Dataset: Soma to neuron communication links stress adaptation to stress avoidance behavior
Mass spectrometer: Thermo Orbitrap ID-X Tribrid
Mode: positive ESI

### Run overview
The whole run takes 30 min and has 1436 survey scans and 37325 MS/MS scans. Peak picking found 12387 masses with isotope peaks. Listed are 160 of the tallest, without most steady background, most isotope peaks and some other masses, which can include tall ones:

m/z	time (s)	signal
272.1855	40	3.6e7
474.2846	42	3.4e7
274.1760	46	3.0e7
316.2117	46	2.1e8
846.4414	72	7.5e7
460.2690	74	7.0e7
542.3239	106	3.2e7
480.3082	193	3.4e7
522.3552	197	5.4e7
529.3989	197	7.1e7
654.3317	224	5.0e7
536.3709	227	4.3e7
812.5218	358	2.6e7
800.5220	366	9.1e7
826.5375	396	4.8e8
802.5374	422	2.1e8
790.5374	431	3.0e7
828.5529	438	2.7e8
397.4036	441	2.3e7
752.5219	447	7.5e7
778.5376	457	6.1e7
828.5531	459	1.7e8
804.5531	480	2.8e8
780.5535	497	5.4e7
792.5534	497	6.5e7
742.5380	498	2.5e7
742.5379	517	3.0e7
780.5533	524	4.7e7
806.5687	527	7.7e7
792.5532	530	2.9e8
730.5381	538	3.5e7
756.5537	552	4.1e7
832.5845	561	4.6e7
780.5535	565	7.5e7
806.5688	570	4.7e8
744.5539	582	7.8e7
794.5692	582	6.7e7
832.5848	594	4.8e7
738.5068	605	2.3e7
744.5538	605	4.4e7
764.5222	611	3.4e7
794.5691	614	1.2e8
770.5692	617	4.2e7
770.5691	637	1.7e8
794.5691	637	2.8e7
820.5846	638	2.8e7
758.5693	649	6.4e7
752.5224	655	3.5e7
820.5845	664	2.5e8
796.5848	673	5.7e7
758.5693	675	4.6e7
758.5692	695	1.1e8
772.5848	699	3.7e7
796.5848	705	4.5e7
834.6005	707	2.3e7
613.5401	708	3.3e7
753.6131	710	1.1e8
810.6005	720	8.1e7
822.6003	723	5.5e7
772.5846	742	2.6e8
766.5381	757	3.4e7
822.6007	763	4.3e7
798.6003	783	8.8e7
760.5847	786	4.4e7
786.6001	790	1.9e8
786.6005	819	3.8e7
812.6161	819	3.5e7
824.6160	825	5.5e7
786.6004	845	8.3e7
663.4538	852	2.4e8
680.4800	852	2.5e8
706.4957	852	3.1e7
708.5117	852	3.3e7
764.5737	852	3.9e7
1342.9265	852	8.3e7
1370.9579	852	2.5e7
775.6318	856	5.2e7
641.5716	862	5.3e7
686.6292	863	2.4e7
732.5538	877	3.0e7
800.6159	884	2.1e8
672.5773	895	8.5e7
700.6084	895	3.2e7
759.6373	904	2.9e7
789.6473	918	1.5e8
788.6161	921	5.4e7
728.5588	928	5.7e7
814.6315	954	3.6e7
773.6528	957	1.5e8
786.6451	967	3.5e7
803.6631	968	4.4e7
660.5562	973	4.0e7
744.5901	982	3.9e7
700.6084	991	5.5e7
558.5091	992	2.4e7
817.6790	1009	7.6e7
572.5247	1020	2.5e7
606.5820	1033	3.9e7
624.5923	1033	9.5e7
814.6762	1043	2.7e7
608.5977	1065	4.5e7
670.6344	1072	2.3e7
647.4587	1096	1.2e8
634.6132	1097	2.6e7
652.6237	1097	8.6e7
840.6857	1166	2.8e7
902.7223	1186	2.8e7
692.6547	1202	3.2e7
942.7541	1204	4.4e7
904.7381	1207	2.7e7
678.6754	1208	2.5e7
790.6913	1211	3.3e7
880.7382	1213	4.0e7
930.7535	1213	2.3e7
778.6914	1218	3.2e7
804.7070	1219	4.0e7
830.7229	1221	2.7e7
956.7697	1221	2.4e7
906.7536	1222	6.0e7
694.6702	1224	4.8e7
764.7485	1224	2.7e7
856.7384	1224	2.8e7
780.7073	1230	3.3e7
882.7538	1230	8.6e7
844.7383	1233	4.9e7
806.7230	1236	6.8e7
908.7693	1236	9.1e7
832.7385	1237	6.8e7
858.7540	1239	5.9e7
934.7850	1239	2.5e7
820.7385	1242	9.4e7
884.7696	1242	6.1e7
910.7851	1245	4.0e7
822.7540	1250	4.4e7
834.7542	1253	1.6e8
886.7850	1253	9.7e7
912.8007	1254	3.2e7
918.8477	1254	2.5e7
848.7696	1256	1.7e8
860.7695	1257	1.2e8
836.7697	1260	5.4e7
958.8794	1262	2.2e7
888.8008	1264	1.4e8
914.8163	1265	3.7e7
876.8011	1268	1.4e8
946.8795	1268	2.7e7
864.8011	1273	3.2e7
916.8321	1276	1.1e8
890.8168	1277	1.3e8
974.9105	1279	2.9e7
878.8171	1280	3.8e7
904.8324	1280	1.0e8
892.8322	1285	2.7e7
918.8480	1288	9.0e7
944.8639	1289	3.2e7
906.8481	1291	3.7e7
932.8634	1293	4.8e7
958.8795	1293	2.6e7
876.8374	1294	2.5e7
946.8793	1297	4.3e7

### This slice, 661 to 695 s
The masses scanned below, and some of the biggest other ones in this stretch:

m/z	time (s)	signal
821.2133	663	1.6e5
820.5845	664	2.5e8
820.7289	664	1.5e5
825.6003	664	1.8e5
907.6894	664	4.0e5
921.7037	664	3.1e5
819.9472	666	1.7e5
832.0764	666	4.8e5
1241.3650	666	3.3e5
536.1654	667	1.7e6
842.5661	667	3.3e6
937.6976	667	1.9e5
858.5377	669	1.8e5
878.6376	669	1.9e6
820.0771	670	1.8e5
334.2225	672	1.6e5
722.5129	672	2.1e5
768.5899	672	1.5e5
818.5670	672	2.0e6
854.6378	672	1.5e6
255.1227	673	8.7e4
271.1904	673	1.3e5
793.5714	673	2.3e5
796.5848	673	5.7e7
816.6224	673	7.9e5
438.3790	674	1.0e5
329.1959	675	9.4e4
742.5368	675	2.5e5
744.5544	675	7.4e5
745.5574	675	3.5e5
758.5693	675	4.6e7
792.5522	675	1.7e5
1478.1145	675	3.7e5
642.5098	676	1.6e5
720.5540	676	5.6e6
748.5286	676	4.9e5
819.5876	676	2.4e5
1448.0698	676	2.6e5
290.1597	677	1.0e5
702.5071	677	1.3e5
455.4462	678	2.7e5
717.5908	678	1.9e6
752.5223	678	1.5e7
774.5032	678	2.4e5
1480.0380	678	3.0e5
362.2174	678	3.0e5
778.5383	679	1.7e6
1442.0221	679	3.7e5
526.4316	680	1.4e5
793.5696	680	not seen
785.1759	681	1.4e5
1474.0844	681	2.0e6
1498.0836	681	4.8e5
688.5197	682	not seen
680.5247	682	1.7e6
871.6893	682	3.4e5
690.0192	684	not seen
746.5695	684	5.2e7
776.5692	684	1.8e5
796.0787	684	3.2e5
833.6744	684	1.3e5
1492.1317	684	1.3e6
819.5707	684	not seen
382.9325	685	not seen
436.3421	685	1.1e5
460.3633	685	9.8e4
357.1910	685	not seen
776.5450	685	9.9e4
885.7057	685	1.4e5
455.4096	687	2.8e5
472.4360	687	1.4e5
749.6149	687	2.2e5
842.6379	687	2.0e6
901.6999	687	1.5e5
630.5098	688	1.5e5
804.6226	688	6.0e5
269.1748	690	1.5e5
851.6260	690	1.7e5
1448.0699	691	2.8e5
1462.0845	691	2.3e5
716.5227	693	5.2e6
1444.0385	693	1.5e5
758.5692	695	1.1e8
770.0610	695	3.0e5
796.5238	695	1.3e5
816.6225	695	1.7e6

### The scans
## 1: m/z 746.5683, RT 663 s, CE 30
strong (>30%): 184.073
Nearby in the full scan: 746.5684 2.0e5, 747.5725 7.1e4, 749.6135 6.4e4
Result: Likely formula C41H80NO8P ([M+H]+, ion C41H81NO8P+). Likely class: Glycerophospholipids.
Assigned peaks:
- 184.073: C5H15NO4P+

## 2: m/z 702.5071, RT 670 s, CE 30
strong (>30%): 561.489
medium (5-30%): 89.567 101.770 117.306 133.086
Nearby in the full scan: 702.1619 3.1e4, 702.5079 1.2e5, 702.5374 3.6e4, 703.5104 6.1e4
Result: Likely formula C38H72NO8P ([M+H]+, ion C38H73NO8P+). Likely class: Glycerophospholipids.

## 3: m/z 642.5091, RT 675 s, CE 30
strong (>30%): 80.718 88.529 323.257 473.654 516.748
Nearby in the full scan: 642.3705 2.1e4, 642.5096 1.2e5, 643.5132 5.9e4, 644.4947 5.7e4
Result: Best ion formula, uncertain: C40H68NO5+.

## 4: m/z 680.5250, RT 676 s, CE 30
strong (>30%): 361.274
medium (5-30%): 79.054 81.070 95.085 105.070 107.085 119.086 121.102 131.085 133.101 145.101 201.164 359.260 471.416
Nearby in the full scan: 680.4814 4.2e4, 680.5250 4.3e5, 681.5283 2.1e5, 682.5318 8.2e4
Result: Composition C43H70NO5+; not identified further. Likely class: Glycerolipids.
Assigned peaks:
- 79.054: C6H7+
- 81.070: C6H9+
- 95.085: C7H11+
- 105.070: C8H9+
- 107.085: C8H11+
- 119.086: C9H11+
- 121.102: C9H13+
- 131.085: C10H11+
- 133.101: C10H13+
- 145.101: C11H13+
- 201.164: C15H21+
- 359.260: C26H33N+•

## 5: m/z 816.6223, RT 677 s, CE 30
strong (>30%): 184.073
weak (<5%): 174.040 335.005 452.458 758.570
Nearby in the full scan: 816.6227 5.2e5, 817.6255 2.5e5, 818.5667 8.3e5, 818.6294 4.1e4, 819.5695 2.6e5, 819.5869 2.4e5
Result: Tentatively the lipid SM 39:4;O4 (C44H83N2O8P, [M+NH4]+).
Assigned peaks:
- 184.073: C5H15NO4P+
- 758.570: C42H81NO8P+ (C2H6N2 lost)

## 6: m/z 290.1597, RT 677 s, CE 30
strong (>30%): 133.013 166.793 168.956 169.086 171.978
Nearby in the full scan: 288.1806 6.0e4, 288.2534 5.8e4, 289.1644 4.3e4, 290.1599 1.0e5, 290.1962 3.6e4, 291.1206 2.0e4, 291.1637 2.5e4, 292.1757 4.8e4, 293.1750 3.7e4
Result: Best ion formula, uncertain: C13H24NO6+.
Assigned peaks:
- 133.013: C4H5O5+
- 169.086: C9H13O3+

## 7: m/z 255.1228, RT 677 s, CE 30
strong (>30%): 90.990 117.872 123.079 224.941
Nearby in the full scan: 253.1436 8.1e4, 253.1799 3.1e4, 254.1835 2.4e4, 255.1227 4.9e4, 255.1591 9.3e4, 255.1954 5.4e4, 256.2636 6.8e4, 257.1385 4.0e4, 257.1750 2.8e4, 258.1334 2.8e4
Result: Best ion formula, uncertain: C13H19O5+. This ion alone may not settle the call. Much of the strong signal is not assigned to this ion. The spectrum may be mixed.

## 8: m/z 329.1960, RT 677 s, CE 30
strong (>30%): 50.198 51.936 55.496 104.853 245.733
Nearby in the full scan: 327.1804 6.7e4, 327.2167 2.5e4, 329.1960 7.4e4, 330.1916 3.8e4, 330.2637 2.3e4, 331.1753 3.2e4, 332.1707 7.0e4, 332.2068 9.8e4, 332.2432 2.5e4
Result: Best ion formula, uncertain: C17H29O6+. This ion alone may not settle the call. Much of the strong signal is not assigned to this ion.

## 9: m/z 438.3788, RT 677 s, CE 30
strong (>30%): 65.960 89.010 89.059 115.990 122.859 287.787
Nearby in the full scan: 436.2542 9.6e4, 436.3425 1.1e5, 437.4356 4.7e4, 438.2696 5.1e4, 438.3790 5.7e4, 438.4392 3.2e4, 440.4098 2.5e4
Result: Composition C23H52NO6+; not identified further. A better scan would help confirm this. Much of the strong signal is not assigned to this ion. The spectrum may be mixed.

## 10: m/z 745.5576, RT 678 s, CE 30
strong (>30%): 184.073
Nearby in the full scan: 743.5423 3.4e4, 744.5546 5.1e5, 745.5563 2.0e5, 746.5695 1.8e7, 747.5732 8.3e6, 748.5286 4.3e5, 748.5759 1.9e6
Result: Tentatively CCCCCCC=CCCCCCCCC(=O)OCC(COP(=O)(O)OCCN(C)C)OC(=O)CCCCCCCCC=CCCCCCCC or a related isomer (C41H78NO8P, [M+H]+). Likely class: Glycerophospholipids. What was isolated is the M+1 isotope of that ion.

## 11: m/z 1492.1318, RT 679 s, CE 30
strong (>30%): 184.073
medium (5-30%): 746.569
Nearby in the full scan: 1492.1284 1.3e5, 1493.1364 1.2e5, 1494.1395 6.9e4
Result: This mass peaks at the same time as that of scan 1, and the two masses fit one molecule, C41H80NO8P, as [M+H]+ there and [2M+H]+ here. Likely the lipid PC 33:1 (C41H80NO8P, [2M+H]+). This ion alone may not settle the call.
Assigned peaks:
- 184.073: C5H15NO4P+

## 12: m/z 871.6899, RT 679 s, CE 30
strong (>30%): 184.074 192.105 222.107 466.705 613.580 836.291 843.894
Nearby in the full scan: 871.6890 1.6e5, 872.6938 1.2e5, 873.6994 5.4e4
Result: Best ion formula, uncertain: C49H96N2O8P+.

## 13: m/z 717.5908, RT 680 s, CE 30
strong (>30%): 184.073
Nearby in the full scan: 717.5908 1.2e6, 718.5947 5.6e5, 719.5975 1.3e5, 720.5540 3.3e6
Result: [M+H]+ of SM 35:1;O2, C40H81N2O6P.
Assigned peaks:
- 184.073: C5H15NO4P+

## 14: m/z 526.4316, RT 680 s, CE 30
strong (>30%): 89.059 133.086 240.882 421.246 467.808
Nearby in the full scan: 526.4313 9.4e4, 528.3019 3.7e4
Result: Best ion formula, uncertain: C27H60NO8+. Likely class: Organooxygen compounds. A better scan would help confirm this.
Structure candidates for C27H56O8 [M+NH4]+, most likely first:
- CCCCCCCCCCCCCOCCOCCOCCOCCOCCOCCOCCO, p=11%
- something else, p=89%

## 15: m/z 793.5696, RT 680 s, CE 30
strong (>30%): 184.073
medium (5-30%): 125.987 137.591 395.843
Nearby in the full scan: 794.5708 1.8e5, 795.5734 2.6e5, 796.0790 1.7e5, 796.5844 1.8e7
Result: Likely formula C41H78NO10P ([M+NH4]+, ion C41H82N2O10P+).
Assigned peaks:
- 184.073: C5H15NO4P+

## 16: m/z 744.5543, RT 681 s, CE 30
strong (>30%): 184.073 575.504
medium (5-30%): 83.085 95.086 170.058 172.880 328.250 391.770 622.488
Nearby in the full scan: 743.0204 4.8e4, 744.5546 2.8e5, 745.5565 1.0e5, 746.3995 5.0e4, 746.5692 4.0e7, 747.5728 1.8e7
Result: Likely formula C41H78NO8P ([M+H]+, ion C41H79NO8P+).
Assigned peaks:
- 83.085: C6H11+
- 170.058: C4H13NO4P+
- 184.073: C5H15NO4P+
Structure candidates for C41H78NO8P [M+H]+, most likely first:
- CCCCCC=CCC=CCCCCCCCC(=O)OC(COC(=O)CCCCCCCCCCCCCCC)COP(=O)(O)OCCN(C)C, p=19%
- CCCCCC=CCC=CCCCCCCCC(=O)OCC(COP(=O)(O)OCCN(C)C)OC(=O)CCCCCCCCCCCCCCC, p=18%
- CCCCC=CCCCCCCCC(=O)OCC(COP(=O)(O)OCCN(C)C)OC(=O)CCCCCCCCCC=CCCCCCCCC, p=5%
- something else, p=58%

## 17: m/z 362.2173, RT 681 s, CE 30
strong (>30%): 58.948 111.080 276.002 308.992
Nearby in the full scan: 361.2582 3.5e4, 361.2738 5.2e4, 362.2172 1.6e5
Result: Best ion formula, uncertain: C17H32NO7+. A better scan would help confirm this. Much of the strong signal is not assigned to this ion.

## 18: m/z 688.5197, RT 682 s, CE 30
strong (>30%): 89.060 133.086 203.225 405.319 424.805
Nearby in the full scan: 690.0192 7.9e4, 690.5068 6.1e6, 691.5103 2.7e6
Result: Best ion formula, uncertain: C34H74NO12+. Much of the strong signal is not assigned to this ion.

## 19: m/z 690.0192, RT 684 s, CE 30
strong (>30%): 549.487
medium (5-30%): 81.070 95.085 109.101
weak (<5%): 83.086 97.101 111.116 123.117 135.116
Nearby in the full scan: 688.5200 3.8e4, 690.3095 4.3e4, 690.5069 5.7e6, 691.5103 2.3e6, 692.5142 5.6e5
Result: Small ions: 109.101 C8H13+, 95.085 C7H11+, 81.070 C6H9+. Formula: undetermined. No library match.

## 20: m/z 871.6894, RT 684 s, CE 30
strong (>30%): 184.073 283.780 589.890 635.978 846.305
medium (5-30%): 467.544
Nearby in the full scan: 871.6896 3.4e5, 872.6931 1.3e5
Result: Best ion formula, uncertain: C49H96N2O8P+. Much of the strong signal is not assigned to this ion.

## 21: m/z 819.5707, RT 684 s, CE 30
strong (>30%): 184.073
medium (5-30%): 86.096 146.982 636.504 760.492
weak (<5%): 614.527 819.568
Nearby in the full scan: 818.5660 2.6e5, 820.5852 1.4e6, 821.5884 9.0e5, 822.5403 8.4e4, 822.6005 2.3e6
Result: Best ion formula, uncertain: C45H82NNaO8P+. What was isolated is the M+1 isotope of that ion.

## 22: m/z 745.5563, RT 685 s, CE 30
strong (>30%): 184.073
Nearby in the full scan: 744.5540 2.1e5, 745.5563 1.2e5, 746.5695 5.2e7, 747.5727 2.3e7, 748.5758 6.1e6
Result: Tentatively CCCCCCC=CCCCCCCCC(=O)OCC(COP(=O)(O)OCCN(C)C)OC(=O)CCCCCCCCC=CCCCCCCC or a related isomer (C41H78NO8P, [M+H]+). Likely class: Glycerophospholipids. What was isolated is the M+1 isotope of that ion.

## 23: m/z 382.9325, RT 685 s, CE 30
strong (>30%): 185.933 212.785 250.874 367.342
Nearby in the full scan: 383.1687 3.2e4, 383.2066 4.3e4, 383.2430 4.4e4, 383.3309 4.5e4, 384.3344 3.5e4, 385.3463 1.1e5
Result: Likely inorganic or metal-containing ion.

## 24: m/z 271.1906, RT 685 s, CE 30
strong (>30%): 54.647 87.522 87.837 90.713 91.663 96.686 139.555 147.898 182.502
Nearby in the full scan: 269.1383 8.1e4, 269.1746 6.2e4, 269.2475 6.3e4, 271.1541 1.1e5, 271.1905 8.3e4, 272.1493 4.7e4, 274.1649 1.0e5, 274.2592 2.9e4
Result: Best ion formula, uncertain: C15H27O4+. This ion alone may not settle the call. Much of the strong signal is not assigned to this ion. The spectrum may be mixed.

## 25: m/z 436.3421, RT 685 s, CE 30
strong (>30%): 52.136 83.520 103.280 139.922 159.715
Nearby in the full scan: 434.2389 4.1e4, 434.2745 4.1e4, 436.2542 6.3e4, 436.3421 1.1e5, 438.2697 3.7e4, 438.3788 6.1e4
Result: Best ion formula, uncertain: C26H46NO4+. A better scan would help confirm this. Much of the strong signal is not assigned to this ion.

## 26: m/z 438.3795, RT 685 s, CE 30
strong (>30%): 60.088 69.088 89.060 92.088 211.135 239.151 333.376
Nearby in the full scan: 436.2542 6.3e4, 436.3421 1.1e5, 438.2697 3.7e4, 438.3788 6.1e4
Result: Composition C23H52NO6+; not identified further. A better scan would help confirm this.

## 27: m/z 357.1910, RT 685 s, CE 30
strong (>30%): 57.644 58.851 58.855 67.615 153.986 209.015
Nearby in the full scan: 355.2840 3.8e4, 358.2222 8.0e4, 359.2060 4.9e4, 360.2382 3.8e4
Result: Best ion formula, uncertain: C18H29O7+. This ion alone may not settle the call. Much of the strong signal is not assigned to this ion.

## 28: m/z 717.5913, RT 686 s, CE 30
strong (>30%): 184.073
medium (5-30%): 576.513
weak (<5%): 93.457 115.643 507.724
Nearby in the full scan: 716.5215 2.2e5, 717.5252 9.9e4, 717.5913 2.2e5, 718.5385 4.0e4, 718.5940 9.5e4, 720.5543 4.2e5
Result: Likely the lipid SM 35:1;O2 (C40H81N2O6P, [M+H]+).
Assigned peaks:
- 184.073: C5H15NO4P+

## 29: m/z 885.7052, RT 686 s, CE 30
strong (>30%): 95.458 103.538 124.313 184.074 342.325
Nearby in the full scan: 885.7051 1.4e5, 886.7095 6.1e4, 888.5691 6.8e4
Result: Best ion formula, uncertain: C50H98N2O8P+. A better scan would help confirm this.

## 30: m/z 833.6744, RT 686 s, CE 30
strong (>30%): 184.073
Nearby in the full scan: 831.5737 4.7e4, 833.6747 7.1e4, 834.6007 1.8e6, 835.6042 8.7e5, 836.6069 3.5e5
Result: Likely the lipid PC 38:1 (C46H90NO8P, [M+NH4]+).
Assigned peaks:
- 184.073: C5H15NO4P+

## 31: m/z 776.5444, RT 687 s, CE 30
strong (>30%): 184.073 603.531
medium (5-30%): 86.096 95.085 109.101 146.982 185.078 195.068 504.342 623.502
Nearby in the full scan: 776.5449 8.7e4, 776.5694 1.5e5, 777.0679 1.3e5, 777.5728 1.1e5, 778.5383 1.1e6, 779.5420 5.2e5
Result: Tentatively the lipid PS 35:1 (C41H78NO10P, [M+H]+). A better scan would help confirm this. The spectrum may be mixed.
Assigned peaks:
- 86.096: C5H12N+
- 95.085: C7H11+
- 109.101: C8H13+
- 184.073: C5H15NO4P+

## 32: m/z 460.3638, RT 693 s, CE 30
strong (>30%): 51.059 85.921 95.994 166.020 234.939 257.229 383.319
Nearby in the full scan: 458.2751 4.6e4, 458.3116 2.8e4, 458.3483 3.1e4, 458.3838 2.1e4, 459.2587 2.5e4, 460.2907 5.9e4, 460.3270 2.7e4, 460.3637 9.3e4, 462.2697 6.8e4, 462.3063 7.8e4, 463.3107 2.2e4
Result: Best ion formula, uncertain: C25H50NO6+. A better scan would help confirm this. Much of the strong signal is not assigned to this ion.

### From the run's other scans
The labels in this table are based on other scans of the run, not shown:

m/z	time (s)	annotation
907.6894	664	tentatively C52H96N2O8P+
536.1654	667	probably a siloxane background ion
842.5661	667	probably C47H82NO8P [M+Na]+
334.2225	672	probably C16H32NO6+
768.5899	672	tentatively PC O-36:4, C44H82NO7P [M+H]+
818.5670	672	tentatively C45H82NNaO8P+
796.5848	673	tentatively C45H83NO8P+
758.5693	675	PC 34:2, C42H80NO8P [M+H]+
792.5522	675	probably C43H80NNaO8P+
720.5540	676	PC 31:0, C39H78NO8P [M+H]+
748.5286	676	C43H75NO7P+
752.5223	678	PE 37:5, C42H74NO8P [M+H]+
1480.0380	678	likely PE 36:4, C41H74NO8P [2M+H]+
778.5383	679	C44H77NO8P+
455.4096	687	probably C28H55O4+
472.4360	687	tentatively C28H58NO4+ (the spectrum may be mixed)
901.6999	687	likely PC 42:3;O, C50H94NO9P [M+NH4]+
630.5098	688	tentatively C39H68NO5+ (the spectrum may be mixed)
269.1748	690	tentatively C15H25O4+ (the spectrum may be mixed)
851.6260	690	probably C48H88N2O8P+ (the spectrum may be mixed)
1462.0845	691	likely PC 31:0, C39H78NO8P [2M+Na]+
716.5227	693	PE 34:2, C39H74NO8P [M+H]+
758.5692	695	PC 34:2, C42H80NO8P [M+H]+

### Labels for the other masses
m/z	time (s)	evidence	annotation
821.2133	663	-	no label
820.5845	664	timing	probably [M+H]+ of the molecule that gives 842.5661 (C47H82NO8P)
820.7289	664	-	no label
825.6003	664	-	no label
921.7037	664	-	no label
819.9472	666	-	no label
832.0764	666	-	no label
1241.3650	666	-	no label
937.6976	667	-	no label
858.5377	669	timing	probably [M+K]+ of the molecule that gives 842.5661 (C47H82NO8P)
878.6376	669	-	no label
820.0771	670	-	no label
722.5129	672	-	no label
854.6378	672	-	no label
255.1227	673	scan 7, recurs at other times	tentatively C13H19O5+ (the spectrum may be mixed) (perhaps background, or a peak's tail)
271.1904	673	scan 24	tentatively C15H27O4+ (the spectrum may be mixed)
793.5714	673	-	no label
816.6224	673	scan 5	tentatively SM 39:4;O4, C44H83N2O8P [M+NH4]+
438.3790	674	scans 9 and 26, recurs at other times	probably C23H52NO6+ (the spectrum may be mixed) (perhaps background, or a peak's tail)
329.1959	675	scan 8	tentatively C17H29O6+ (the spectrum may be mixed)
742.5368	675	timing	probably [M+Na]+ of the molecule that gives 720.5540 (PC 31:0)
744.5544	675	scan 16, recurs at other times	probably C41H78NO8P [M+H]+ (perhaps background, or a peak's tail)
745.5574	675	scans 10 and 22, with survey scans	probably an isotope peak of 744.5544
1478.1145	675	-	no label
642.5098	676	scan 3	tentatively C40H68NO5+
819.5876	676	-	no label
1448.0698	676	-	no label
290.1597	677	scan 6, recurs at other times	tentatively C13H24NO6+ (perhaps background, or a peak's tail)
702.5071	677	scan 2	probably C38H72NO8P [M+H]+
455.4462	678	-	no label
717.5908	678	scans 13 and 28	SM 35:1;O2, C40H81N2O6P [M+H]+
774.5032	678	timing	probably [M+Na]+ of the molecule that gives 752.5223 (PE 37:5)
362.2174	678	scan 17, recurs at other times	tentatively C17H32NO7+ (the spectrum may be mixed) (perhaps background, or a peak's tail)
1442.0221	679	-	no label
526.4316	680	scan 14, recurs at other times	tentatively C27H60NO8+ (perhaps background, or a peak's tail)
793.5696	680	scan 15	probably C41H78NO10P [M+NH4]+ (not in the survey scan, so doubtful)
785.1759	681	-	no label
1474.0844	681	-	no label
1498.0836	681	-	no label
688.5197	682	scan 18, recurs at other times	tentatively C34H74NO12+ (the spectrum may be mixed) (not in the survey scan, so doubtful) (perhaps background, or a peak's tail)
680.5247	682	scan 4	C43H70NO5+
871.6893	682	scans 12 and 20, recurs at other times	tentatively C49H96N2O8P+ (perhaps background, or a peak's tail)
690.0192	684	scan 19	no label
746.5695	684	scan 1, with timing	probably [M+H]+ of the molecule that gives 1492.1317 (likely PC 33:1)
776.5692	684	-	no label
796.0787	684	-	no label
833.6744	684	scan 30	likely PC 38:1, C46H90NO8P [M+NH4]+
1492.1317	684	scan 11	likely PC 33:1, C41H80NO8P [2M+H]+
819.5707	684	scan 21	perhaps an isotope peak of C45H82NNaO8P+ (not in the survey scan, so doubtful)
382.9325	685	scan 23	probably an inorganic or metal-containing ion (not in the survey scan, so doubtful)
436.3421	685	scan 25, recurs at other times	tentatively C26H46NO4+ (the spectrum may be mixed) (perhaps background, or a peak's tail)
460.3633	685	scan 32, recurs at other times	tentatively C25H50NO6+ (the spectrum may be mixed) (perhaps background, or a peak's tail)
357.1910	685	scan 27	tentatively C18H29O7+ (the spectrum may be mixed) (not in the survey scan, so doubtful)
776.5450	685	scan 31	tentatively PS 35:1, C41H78NO10P [M+H]+ (the spectrum may be mixed)
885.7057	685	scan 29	tentatively C50H98N2O8P+
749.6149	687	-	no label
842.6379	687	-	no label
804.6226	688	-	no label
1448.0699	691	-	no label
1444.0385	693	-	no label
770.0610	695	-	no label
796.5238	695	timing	probably [M+K]+ of the molecule that gives 758.5692 (PC 34:2)
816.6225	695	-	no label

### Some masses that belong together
- At 667 s, 3 masses probably come from one molecule, C47H82NO8P: 842.5661 [M+Na]+, 820.5845 [M+H]+ and 858.5377 [M+K]+.
- At 676 s, 2 masses probably come from one molecule, PC 31:0 (C39H78NO8P): 720.5540 [M+H]+ and 742.5368 [M+Na]+.
- At 678 s, 2 masses probably come from one molecule, PE 37:5 (C42H74NO8P): 752.5223 [M+H]+ and 774.5032 [M+Na]+.
- At 684 s, 2 masses probably come from one molecule, likely PC 33:1 (C41H80NO8P): 1492.1317 [2M+H]+ and 746.5695 [M+H]+.
- At 695 s, 2 masses probably come from one molecule, PC 34:2 (C42H80NO8P): 758.5692 [M+H]+ and 796.5238 [M+K]+.